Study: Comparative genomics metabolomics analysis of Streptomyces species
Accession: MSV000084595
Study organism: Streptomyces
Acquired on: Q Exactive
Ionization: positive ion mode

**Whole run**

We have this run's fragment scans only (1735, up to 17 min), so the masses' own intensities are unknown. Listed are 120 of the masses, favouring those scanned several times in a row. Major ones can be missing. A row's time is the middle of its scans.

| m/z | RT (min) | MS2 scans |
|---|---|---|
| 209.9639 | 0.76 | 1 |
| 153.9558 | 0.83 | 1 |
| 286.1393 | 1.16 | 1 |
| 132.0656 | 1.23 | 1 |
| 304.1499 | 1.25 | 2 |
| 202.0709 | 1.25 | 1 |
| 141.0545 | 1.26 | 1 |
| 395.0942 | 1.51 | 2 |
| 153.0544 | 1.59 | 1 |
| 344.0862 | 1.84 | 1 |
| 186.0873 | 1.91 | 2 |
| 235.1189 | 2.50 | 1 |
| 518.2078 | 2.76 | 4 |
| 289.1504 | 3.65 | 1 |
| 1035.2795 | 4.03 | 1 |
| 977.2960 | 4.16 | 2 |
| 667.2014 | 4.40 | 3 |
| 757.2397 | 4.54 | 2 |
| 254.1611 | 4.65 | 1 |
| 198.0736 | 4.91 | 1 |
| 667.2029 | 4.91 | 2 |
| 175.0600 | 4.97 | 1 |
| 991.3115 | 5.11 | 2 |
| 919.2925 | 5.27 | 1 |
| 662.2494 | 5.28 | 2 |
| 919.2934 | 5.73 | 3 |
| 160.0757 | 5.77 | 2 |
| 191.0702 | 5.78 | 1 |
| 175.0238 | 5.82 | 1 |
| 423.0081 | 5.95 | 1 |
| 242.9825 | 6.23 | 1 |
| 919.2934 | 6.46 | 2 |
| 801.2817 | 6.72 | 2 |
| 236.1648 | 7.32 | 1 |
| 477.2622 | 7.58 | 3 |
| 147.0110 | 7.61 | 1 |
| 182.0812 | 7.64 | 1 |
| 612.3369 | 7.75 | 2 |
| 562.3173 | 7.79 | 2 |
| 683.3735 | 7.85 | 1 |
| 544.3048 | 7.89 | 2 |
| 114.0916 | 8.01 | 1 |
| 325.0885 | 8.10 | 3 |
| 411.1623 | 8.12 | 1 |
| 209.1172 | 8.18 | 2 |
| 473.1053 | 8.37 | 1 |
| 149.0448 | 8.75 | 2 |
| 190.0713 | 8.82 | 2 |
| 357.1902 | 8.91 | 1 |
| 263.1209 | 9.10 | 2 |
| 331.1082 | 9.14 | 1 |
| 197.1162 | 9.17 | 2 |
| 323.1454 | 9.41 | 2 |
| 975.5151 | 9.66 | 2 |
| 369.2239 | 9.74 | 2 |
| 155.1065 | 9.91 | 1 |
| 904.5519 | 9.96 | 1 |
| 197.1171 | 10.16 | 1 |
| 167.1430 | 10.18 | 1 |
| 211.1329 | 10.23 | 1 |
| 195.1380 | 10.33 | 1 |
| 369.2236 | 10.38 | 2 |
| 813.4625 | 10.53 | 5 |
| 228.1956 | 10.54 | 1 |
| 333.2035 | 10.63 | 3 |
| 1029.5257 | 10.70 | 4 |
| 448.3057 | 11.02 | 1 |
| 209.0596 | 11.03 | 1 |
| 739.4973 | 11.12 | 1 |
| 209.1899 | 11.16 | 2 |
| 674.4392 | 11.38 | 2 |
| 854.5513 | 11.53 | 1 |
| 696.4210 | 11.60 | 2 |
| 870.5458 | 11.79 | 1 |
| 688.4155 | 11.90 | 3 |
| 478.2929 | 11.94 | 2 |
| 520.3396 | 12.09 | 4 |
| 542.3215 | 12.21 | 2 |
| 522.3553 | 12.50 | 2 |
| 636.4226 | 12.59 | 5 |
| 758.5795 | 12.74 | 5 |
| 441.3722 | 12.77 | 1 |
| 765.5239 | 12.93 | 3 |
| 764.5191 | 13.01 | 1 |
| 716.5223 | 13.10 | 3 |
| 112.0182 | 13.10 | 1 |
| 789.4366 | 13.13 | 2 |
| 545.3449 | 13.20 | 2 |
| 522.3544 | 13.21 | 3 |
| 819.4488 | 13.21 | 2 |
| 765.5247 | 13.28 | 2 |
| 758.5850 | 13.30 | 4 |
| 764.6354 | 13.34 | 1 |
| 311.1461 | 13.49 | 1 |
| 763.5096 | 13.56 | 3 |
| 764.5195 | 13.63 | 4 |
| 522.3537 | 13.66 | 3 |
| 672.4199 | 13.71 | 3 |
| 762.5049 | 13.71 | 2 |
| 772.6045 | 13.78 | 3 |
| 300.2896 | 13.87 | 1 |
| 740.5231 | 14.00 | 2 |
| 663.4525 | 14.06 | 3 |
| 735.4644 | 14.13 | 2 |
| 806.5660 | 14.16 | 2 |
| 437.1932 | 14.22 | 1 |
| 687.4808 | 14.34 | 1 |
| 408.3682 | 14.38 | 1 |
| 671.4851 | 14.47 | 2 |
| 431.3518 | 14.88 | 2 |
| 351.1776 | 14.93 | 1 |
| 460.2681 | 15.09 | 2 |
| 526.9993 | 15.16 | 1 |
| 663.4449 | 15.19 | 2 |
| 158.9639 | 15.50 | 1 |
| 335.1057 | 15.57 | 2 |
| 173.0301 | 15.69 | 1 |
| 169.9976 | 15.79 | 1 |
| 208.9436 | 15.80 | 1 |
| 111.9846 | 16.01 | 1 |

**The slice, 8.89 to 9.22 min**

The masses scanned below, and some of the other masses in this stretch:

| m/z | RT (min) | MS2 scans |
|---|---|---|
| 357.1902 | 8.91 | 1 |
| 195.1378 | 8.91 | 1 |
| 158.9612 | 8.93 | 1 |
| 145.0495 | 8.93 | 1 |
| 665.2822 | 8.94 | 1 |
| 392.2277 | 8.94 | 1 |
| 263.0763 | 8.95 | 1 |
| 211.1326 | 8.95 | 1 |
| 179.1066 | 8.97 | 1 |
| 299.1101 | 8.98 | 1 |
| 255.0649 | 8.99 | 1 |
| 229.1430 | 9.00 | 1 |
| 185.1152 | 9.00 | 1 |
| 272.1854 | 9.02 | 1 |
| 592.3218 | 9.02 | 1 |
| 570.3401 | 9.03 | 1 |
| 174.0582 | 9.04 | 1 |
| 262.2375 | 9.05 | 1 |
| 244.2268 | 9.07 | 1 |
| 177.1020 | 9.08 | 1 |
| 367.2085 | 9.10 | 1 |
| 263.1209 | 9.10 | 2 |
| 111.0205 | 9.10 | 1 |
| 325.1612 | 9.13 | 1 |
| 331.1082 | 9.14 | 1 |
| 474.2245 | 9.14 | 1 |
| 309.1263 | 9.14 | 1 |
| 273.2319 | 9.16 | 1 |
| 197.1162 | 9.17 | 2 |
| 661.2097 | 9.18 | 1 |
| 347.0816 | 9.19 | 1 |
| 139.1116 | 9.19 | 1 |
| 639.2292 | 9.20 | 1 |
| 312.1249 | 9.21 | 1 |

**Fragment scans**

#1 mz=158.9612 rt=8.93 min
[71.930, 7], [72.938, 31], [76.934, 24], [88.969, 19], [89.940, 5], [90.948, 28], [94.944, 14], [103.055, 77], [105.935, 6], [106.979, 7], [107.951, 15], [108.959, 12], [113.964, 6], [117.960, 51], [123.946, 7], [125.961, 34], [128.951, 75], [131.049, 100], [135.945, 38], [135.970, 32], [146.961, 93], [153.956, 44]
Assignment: Reads as inorganic or metal-containing ion. (p = 0.80)

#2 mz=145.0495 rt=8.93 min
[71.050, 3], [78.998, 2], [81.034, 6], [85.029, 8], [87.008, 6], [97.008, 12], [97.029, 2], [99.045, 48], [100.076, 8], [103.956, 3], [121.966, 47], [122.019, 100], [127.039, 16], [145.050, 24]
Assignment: Composition C6H9O4+; not identified further. Much of the strong signal is not assigned to this ion.

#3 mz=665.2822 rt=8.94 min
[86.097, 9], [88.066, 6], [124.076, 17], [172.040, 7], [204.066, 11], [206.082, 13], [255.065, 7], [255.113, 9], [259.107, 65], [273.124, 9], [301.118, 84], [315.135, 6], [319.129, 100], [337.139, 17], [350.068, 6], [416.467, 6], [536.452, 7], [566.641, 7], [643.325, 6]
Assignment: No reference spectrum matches. No formula scored well. Low-mass fragments fit 124.076 C7H10NO+, 86.097 C5H12N+.

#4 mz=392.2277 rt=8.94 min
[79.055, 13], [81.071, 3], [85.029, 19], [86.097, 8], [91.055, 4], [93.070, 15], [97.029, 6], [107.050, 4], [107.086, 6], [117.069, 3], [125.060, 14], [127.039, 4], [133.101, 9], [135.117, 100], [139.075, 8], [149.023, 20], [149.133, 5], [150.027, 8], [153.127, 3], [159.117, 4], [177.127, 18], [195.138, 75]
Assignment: Composition C18H34NO8+; not identified further. (p = 1.00). Likely class: Fatty Acyls.
Assigned peaks: 79.055 = C6H7+; 85.029 = C4H5O2+; 91.055 = C7H7+; 93.070 = C7H9+; 97.029 = C5H5O2+; 107.050 = C7H7O+; 107.086 = C8H11+; 125.060 = C7H9O2+; 127.039 = C6H7O3+; 133.101 = C10H13+; 135.117 = C10H15+; 139.075 = C8H11O2+; 149.023 = C8H5O3+; 149.133 = C11H17+; 177.127 = C12H17O+; 195.138 = C12H19O2+

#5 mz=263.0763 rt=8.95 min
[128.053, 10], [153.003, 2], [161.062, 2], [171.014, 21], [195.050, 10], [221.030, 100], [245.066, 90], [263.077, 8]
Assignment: Best formula C10H14O8 as [M+H]+; not identified further.
Assigned peaks: 195.050 = C6H11O7+; 221.030 = C7H9O8+; 245.066 = C10H13O7+; 263.077 = precursor

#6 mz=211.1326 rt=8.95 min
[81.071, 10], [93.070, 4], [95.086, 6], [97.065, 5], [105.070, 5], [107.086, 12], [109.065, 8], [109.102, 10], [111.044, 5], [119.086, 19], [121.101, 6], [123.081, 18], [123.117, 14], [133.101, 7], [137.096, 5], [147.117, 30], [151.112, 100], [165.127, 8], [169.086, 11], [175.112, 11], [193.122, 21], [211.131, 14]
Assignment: C12H19O3+; most likely C12H18O3 as [M+H]+. No structure assigned. (p = 0.85).
Assigned peaks: 81.071 = C6H9+; 93.070 = C7H9+; 95.086 = C7H11+; 97.065 = C6H9O+; 105.070 = C8H9+; 107.086 = C8H11+; 109.065 = C7H9O+; 109.102 = C8H13+; 111.044 = C6H7O2+; 119.086 = C9H11+; 121.101 = C9H13+; 123.081 = C8H11O+; 123.117 = C9H15+; 133.101 = C10H13+; 137.096 = C9H13O+; 147.117 = C11H15+; 151.112 = C10H15O+; 165.127 = C11H17O+; 169.086 = C9H13O3+; 175.112 = C12H15O+; 193.122 = C12H17O2+

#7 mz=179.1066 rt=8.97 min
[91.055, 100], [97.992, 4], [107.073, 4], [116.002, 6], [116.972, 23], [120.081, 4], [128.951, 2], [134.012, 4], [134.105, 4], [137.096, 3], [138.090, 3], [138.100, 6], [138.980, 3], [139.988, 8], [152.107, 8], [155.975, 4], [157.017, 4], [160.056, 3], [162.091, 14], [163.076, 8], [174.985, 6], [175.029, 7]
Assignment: C11H15O2+; most likely C11H14O2 as [M+H]+. No structure assigned. (p = 0.94). Likely class: Benzene and substituted derivatives.
Structure candidates for C11H14O2 [M+H]+, most likely first: Benzyl isobutyrate, CC(C)C(=O)OCc1ccccc1, p=0.18; none of these, p=0.82
Assigned peaks: 91.055 = C7H7+; 163.076 = C10H11O2+

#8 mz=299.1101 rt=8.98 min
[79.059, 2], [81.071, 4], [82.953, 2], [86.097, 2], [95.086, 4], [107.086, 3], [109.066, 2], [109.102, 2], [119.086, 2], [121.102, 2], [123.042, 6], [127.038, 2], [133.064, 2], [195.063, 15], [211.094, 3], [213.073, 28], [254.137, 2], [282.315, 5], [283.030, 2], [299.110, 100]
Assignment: C12H20NaO7+; most likely C12H20O7 as [M+Na]+. No structure assigned. (p = 0.96).
Assigned peaks: 81.071 = C6H9+; 95.086 = C7H11+; 107.086 = C8H11+; 109.066 = C7H9O+; 109.102 = C8H13+; 119.086 = C9H11+; 121.102 = C9H13+; 123.042 = C5H8NaO2+; 127.038 = C4H8NaO3+; 133.064 = C9H9O+; 195.063 = C8H12NaO4+; 211.094 = C9H16NaO4+; 213.073 = C8H14NaO5+; 299.110 = precursor

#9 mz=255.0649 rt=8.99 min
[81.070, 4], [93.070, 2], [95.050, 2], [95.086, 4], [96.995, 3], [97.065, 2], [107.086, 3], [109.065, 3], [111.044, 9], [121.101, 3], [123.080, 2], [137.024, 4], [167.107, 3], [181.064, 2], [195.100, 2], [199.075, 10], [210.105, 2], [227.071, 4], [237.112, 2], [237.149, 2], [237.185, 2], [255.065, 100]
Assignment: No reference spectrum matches. No formula scored well. Neutral losses: CO to 227.071, C2H2O3 to 181.064. Low-mass fragments fit 111.044 C6H7O2+, 109.065 C7H9O+, 97.065 C6H9O+, 95.086 C7H11+, 95.050 C6H7O+, 93.070 C7H9+, 81.070 C6H9+.

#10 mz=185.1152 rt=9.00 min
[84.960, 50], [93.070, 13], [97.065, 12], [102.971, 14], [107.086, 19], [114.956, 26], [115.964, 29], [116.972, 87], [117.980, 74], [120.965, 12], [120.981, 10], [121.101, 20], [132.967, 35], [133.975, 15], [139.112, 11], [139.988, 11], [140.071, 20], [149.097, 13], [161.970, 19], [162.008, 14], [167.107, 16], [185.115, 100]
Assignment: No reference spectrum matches. No formula scored well. Low-mass fragments fit 140.071 C7H10NO2+.

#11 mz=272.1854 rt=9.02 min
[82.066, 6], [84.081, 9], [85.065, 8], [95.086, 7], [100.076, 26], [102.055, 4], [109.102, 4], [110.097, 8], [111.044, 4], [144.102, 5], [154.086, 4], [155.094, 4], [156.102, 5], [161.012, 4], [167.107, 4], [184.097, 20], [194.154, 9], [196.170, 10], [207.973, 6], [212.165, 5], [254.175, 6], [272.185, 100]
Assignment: Composition C14H26NO4+; not identified further. (p = 0.96).
Assigned peaks: 82.066 = C5H8N+; 84.081 = C5H10N+; 85.065 = C5H9O+; 95.086 = C7H11+; 100.076 = C5H10NO+; 102.055 = C4H8NO2+; 109.102 = C8H13+; 110.097 = C7H12N+; 111.044 = C6H7O2+; 144.102 = C7H14NO2+; 154.086 = C8H12NO2+; 156.102 = C8H14NO2+; 167.107 = C10H15O2+; 184.097 = C9H14NO3+; 194.154 = C12H20NO+; 196.170 = C12H22NO+; 212.165 = C12H22NO2+; 254.175 = C14H24NO3+; 272.185 = precursor

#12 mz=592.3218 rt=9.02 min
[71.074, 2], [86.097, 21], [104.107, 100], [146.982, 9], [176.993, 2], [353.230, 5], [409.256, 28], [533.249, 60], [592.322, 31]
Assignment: Tentative composition C26H52NNaO10P+. (p = 0.69). Likely class: Glycerophospholipids.
Assigned peaks: 86.097 = C5H12N+; 104.107 = C5H14NO+; 146.982 = C2H5NaO4P+; 353.230 = C18H34NaO5+; 409.256 = C21H38NaO6+; 533.249 = C23H43NaO10P+; 592.322 = precursor

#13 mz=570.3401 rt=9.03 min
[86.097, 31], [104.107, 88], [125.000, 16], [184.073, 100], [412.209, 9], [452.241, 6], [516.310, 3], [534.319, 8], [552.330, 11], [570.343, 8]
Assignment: Tentatively the lipid LPC 18:1;O3 (C26H52NO10P, [M+H]+). (p = 0.95).
Assigned peaks: 86.097 = C5H12N+; 104.107 = C5H14NO+; 125.000 = C2H6O4P+; 184.073 = C5H15NO4P+; 452.241 = C20H39NO8P+; 534.319 = C26H49NO8P+; 552.330 = C26H51NO9P+; 570.343 = precursor

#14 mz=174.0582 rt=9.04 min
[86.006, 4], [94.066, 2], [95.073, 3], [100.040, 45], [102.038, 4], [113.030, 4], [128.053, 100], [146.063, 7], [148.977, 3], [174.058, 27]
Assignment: Level 4: C7H11NO2S | [M+H]+.
Assigned peaks: 86.006 = C3H4NS+; 100.040 = C4H6NO2+; 102.038 = C4H8NS+; 128.053 = C6H10NS+; 146.063 = C6H12NOS+; 174.058 = precursor

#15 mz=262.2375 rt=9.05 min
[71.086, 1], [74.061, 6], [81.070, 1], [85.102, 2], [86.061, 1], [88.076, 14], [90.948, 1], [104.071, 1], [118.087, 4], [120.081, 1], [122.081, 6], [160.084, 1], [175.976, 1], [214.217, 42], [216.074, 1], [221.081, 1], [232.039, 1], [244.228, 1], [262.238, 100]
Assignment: C14H32NO3+; most likely C14H31NO3 as [M+H]+. No structure assigned. (p = 0.79).
Structure candidates for C14H31NO3 [M+H]+, most likely first: N,N-bis(2-hydroxyethyl)decan-1-amine oxide, CCCCCCCCCC[N+]([O-])(CCO)CCO, p=0.35; none of these, p=0.65
Assigned peaks: 74.061 = C3H8NO+; 88.076 = C4H10NO+; 118.087 = C5H12NO2+; 122.081 = C4H12NO3+; 214.217 = C13H28NO+; 262.238 = precursor

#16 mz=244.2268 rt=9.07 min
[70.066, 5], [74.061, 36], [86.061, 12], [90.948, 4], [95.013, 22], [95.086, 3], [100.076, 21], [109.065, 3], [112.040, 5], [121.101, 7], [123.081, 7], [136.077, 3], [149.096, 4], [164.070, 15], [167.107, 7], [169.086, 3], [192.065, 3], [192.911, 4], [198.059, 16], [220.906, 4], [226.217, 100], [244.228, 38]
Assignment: C14H30NO2+; most likely C14H29NO2 as [M+H]+. No structure assigned. (p = 0.78).
Assigned peaks: 70.066 = C4H8N+; 74.061 = C3H8NO+; 86.061 = C4H8NO+; 100.076 = C5H10NO+; 121.101 = C9H13+; 123.081 = C8H11O+; 226.217 = C14H28NO+; 244.228 = precursor

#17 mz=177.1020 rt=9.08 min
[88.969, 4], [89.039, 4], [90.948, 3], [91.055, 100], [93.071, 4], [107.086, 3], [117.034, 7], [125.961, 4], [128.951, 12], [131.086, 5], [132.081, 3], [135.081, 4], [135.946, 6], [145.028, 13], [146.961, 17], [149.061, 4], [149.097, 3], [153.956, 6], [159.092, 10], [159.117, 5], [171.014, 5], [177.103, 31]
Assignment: C10H13N2O+; most likely C10H12N2O as [M+H]+. No structure assigned. (p = 0.86).
Assigned peaks: 91.055 = C7H7+; 93.071 = C7H9+; 117.034 = C8H5O+; 135.081 = C9H11O+; 159.092 = C10H11N2+; 177.103 = precursor

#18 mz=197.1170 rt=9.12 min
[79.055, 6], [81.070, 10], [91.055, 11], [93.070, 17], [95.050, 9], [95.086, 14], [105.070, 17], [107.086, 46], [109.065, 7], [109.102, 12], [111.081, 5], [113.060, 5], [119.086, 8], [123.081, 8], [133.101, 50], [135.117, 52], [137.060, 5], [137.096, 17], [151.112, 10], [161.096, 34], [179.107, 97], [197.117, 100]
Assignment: Neutral formula C11H16O3 ([M+H]+); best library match Loliolide, SMILES CC1(C)CC(O)CC2(C)OC(=O)C=C12.
Assigned peaks: 79.055 = C6H7+; 81.070 = C6H9+; 91.055 = C7H7+; 93.070 = C7H9+; 95.050 = C6H7O+; 95.086 = C7H11+; 105.070 = C8H9+; 107.086 = C8H11+; 109.065 = C7H9O+; 109.102 = C8H13+; 113.060 = C6H9O2+; 119.086 = C9H11+; 123.081 = C8H11O+; 133.101 = C10H13+; 135.117 = C10H15+; 137.060 = C8H9O2+; 137.096 = C9H13O+; 151.112 = C10H15O+; 161.096 = C11H13O+; 179.107 = C11H15O2+; 197.117 = precursor

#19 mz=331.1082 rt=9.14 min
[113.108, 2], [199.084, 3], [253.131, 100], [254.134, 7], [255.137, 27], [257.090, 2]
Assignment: Likely benzylpenilloic acid, CC1(C)SC(CNC(=O)Cc2ccccc2)NC1C(=O)O (C15H20N2O3S, [M+Na]+). (p = 0.74). Likely class: Carboxylic acids and derivatives. Another ion of the same compound would help confirm this.
Assigned peaks: 253.131 = C14H18N2NaO+

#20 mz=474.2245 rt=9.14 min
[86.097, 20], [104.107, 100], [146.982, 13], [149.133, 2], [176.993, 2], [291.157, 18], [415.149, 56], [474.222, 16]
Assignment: Tentatively the lipid LPC 12:2;O (C20H38NO8P, [M+Na]+). (p = 0.74).
Assigned peaks: 86.097 = C5H12N+; 104.107 = C5H14NO+; 146.982 = C2H5NaO4P+; 474.222 = precursor

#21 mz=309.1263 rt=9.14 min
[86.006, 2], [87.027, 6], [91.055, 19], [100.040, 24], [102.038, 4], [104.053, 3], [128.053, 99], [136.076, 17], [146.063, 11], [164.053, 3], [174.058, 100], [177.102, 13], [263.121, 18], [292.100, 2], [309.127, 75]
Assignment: Likely benzylpenilloic acid, CC1(C)SC(CNC(=O)Cc2ccccc2)NC1C(=O)O (C15H20N2O3S, [M+H]+). (p = 0.79).
Structure candidates for C15H20N2O3S [M+H]+, most likely first: benzylpenilloic acid, CC1(C)SC(CNC(=O)Cc2ccccc2)NC1C(=O)O, p=0.79; none of these, p=0.21
Assigned peaks: 87.027 = C4H7S+; 91.055 = C7H7+ benzyl/tropylium; 100.040 = C4H6NO2+; 102.038 = C4H8NS+; 128.053 = C6H10NS+; 136.076 = C8H10NO+ from *NC(=O)Cc1ccccc1; 146.063 = C6H12NOS+; 174.058 = C7H12NO2S+ from *CC1NC(C(=O)O)C(C)(C)S1; 177.102 = C10H13N2O+; 309.127 = precursor

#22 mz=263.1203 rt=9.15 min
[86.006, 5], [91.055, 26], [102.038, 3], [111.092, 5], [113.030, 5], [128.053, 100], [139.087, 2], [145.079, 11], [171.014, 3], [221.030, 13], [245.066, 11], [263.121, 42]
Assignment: C14H19N2OS+; most likely C14H18N2OS as [M+H]+. No structure assigned. (p = 0.94). Likely class: Benzene and substituted derivatives.
Structure candidates for C14H18N2OS [M+H]+, most likely first: 2-phenyl-N-(piperidine-1-carbothioyl)acetamide, O=C(Cc1ccccc1)NC(=S)N1CCCCC1, p=0.06; CC(C)C1=NC(NC(=O)Cc2ccccc2)CS1 (in silico), p=0.04; none of these, p=0.90
Assigned peaks: 86.006 = C3H4NS+; 91.055 = C7H7+; 111.092 = C6H11N2+; 128.053 = C6H10NS+; 145.079 = C6H13N2S+; 263.121 = precursor

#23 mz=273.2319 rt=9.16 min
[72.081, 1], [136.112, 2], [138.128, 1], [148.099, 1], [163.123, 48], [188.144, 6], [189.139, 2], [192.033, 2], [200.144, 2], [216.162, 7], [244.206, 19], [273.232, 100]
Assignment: Composition C18H29N2+; not identified further. (p = 0.96).
Assigned peaks: 136.112 = C9H14N+; 163.123 = C10H15N2+; 188.144 = C13H18N+; 216.162 = C14H20N2+•; 244.206 = C17H26N+; 273.232 = precursor

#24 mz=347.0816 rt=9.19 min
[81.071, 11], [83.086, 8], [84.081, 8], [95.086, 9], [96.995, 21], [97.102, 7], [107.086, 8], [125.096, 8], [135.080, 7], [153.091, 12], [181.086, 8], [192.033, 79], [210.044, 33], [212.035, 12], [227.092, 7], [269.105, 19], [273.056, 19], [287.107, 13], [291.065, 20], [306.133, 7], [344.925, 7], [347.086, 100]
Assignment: Appears at about the same time as scan 19, and the two masses fit one molecule, C15H20N2O3S, as [M+Na]+ there and [M+K]+ here. Going by this scan only: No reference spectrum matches. No formula scored well. Low-mass fragments fit 125.096 C8H13O+, 107.086 C8H11+, 97.102 C7H13+, 95.086 C7H11+, 84.081 C5H10N+, 83.086 C6H11+, 81.071 C6H9+.

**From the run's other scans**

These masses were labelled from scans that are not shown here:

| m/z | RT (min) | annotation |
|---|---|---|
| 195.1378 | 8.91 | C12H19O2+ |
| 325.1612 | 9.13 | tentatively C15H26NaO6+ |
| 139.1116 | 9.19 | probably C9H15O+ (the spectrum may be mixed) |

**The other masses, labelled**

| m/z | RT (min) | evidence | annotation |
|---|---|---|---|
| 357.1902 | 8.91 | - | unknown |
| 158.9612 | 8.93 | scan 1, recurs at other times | probably an inorganic or metal-containing ion (perhaps background, or a peak's tail) |
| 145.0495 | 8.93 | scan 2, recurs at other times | probably C6H9O4+ (the spectrum may be mixed) (perhaps background, or a peak's tail) |
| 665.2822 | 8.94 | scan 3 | unknown |
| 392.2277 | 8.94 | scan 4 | C18H34NO8+ |
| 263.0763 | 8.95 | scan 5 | probably C10H14O8 [M+H]+ |
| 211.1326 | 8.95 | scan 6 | probably C12H18O3 [M+H]+ |
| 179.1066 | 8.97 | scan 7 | probably C11H14O2 [M+H]+ |
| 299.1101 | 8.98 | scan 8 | probably C12H20O7 [M+Na]+ |
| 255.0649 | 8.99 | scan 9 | unknown |
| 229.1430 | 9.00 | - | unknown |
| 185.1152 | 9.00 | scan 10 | unknown |
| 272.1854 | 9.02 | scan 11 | C14H26NO4+ |
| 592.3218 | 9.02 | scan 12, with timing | probably [M+Na]+ of the molecule that gives 570.3401 (tentatively LPC 18:1;O3) |
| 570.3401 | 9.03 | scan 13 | tentatively LPC 18:1;O3, C26H52NO10P [M+H]+ |
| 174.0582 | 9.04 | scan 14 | probably C7H11NO2S [M+H]+ |
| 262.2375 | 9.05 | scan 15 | probably C14H31NO3 [M+H]+ |
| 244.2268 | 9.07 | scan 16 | probably C14H29NO2 [M+H]+ |
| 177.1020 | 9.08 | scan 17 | probably C10H12N2O [M+H]+ |
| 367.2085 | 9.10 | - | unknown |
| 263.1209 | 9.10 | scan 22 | probably C14H18N2OS [M+H]+ |
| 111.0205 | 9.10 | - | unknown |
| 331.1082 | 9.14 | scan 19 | likely benzylpenilloic acid, C15H20N2O3S [M+Na]+ |
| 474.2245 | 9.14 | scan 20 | tentatively LPC 12:2;O, C20H38NO8P [M+Na]+ |
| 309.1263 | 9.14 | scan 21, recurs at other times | likely benzylpenilloic acid, C15H20N2O3S [M+H]+ (perhaps background, or a peak's tail) |
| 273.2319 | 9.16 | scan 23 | C18H29N2+ |
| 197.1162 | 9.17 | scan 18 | putatively Loliolide, C11H16O3 [M+H]+ |
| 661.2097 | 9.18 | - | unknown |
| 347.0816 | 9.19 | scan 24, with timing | probably [M+K]+ of the molecule that gives 331.1082 (likely benzylpenilloic acid) |
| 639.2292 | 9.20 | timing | probably [2M+Na]+ of the molecule that gives 331.1082 (likely benzylpenilloic acid) |
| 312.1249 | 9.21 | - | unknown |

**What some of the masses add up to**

- At 9.03 min, 2 masses probably come from one molecule, tentatively LPC 18:1;O3 (C26H52NO10P): 570.3401 [M+H]+ and 592.3218 [M+Na]+.
- At 9.14 min, 3 masses probably come from one molecule, likely benzylpenilloic acid (C15H20N2O3S): 331.1082 [M+Na]+, 347.0816 [M+K]+ and 639.2292 [2M+Na]+.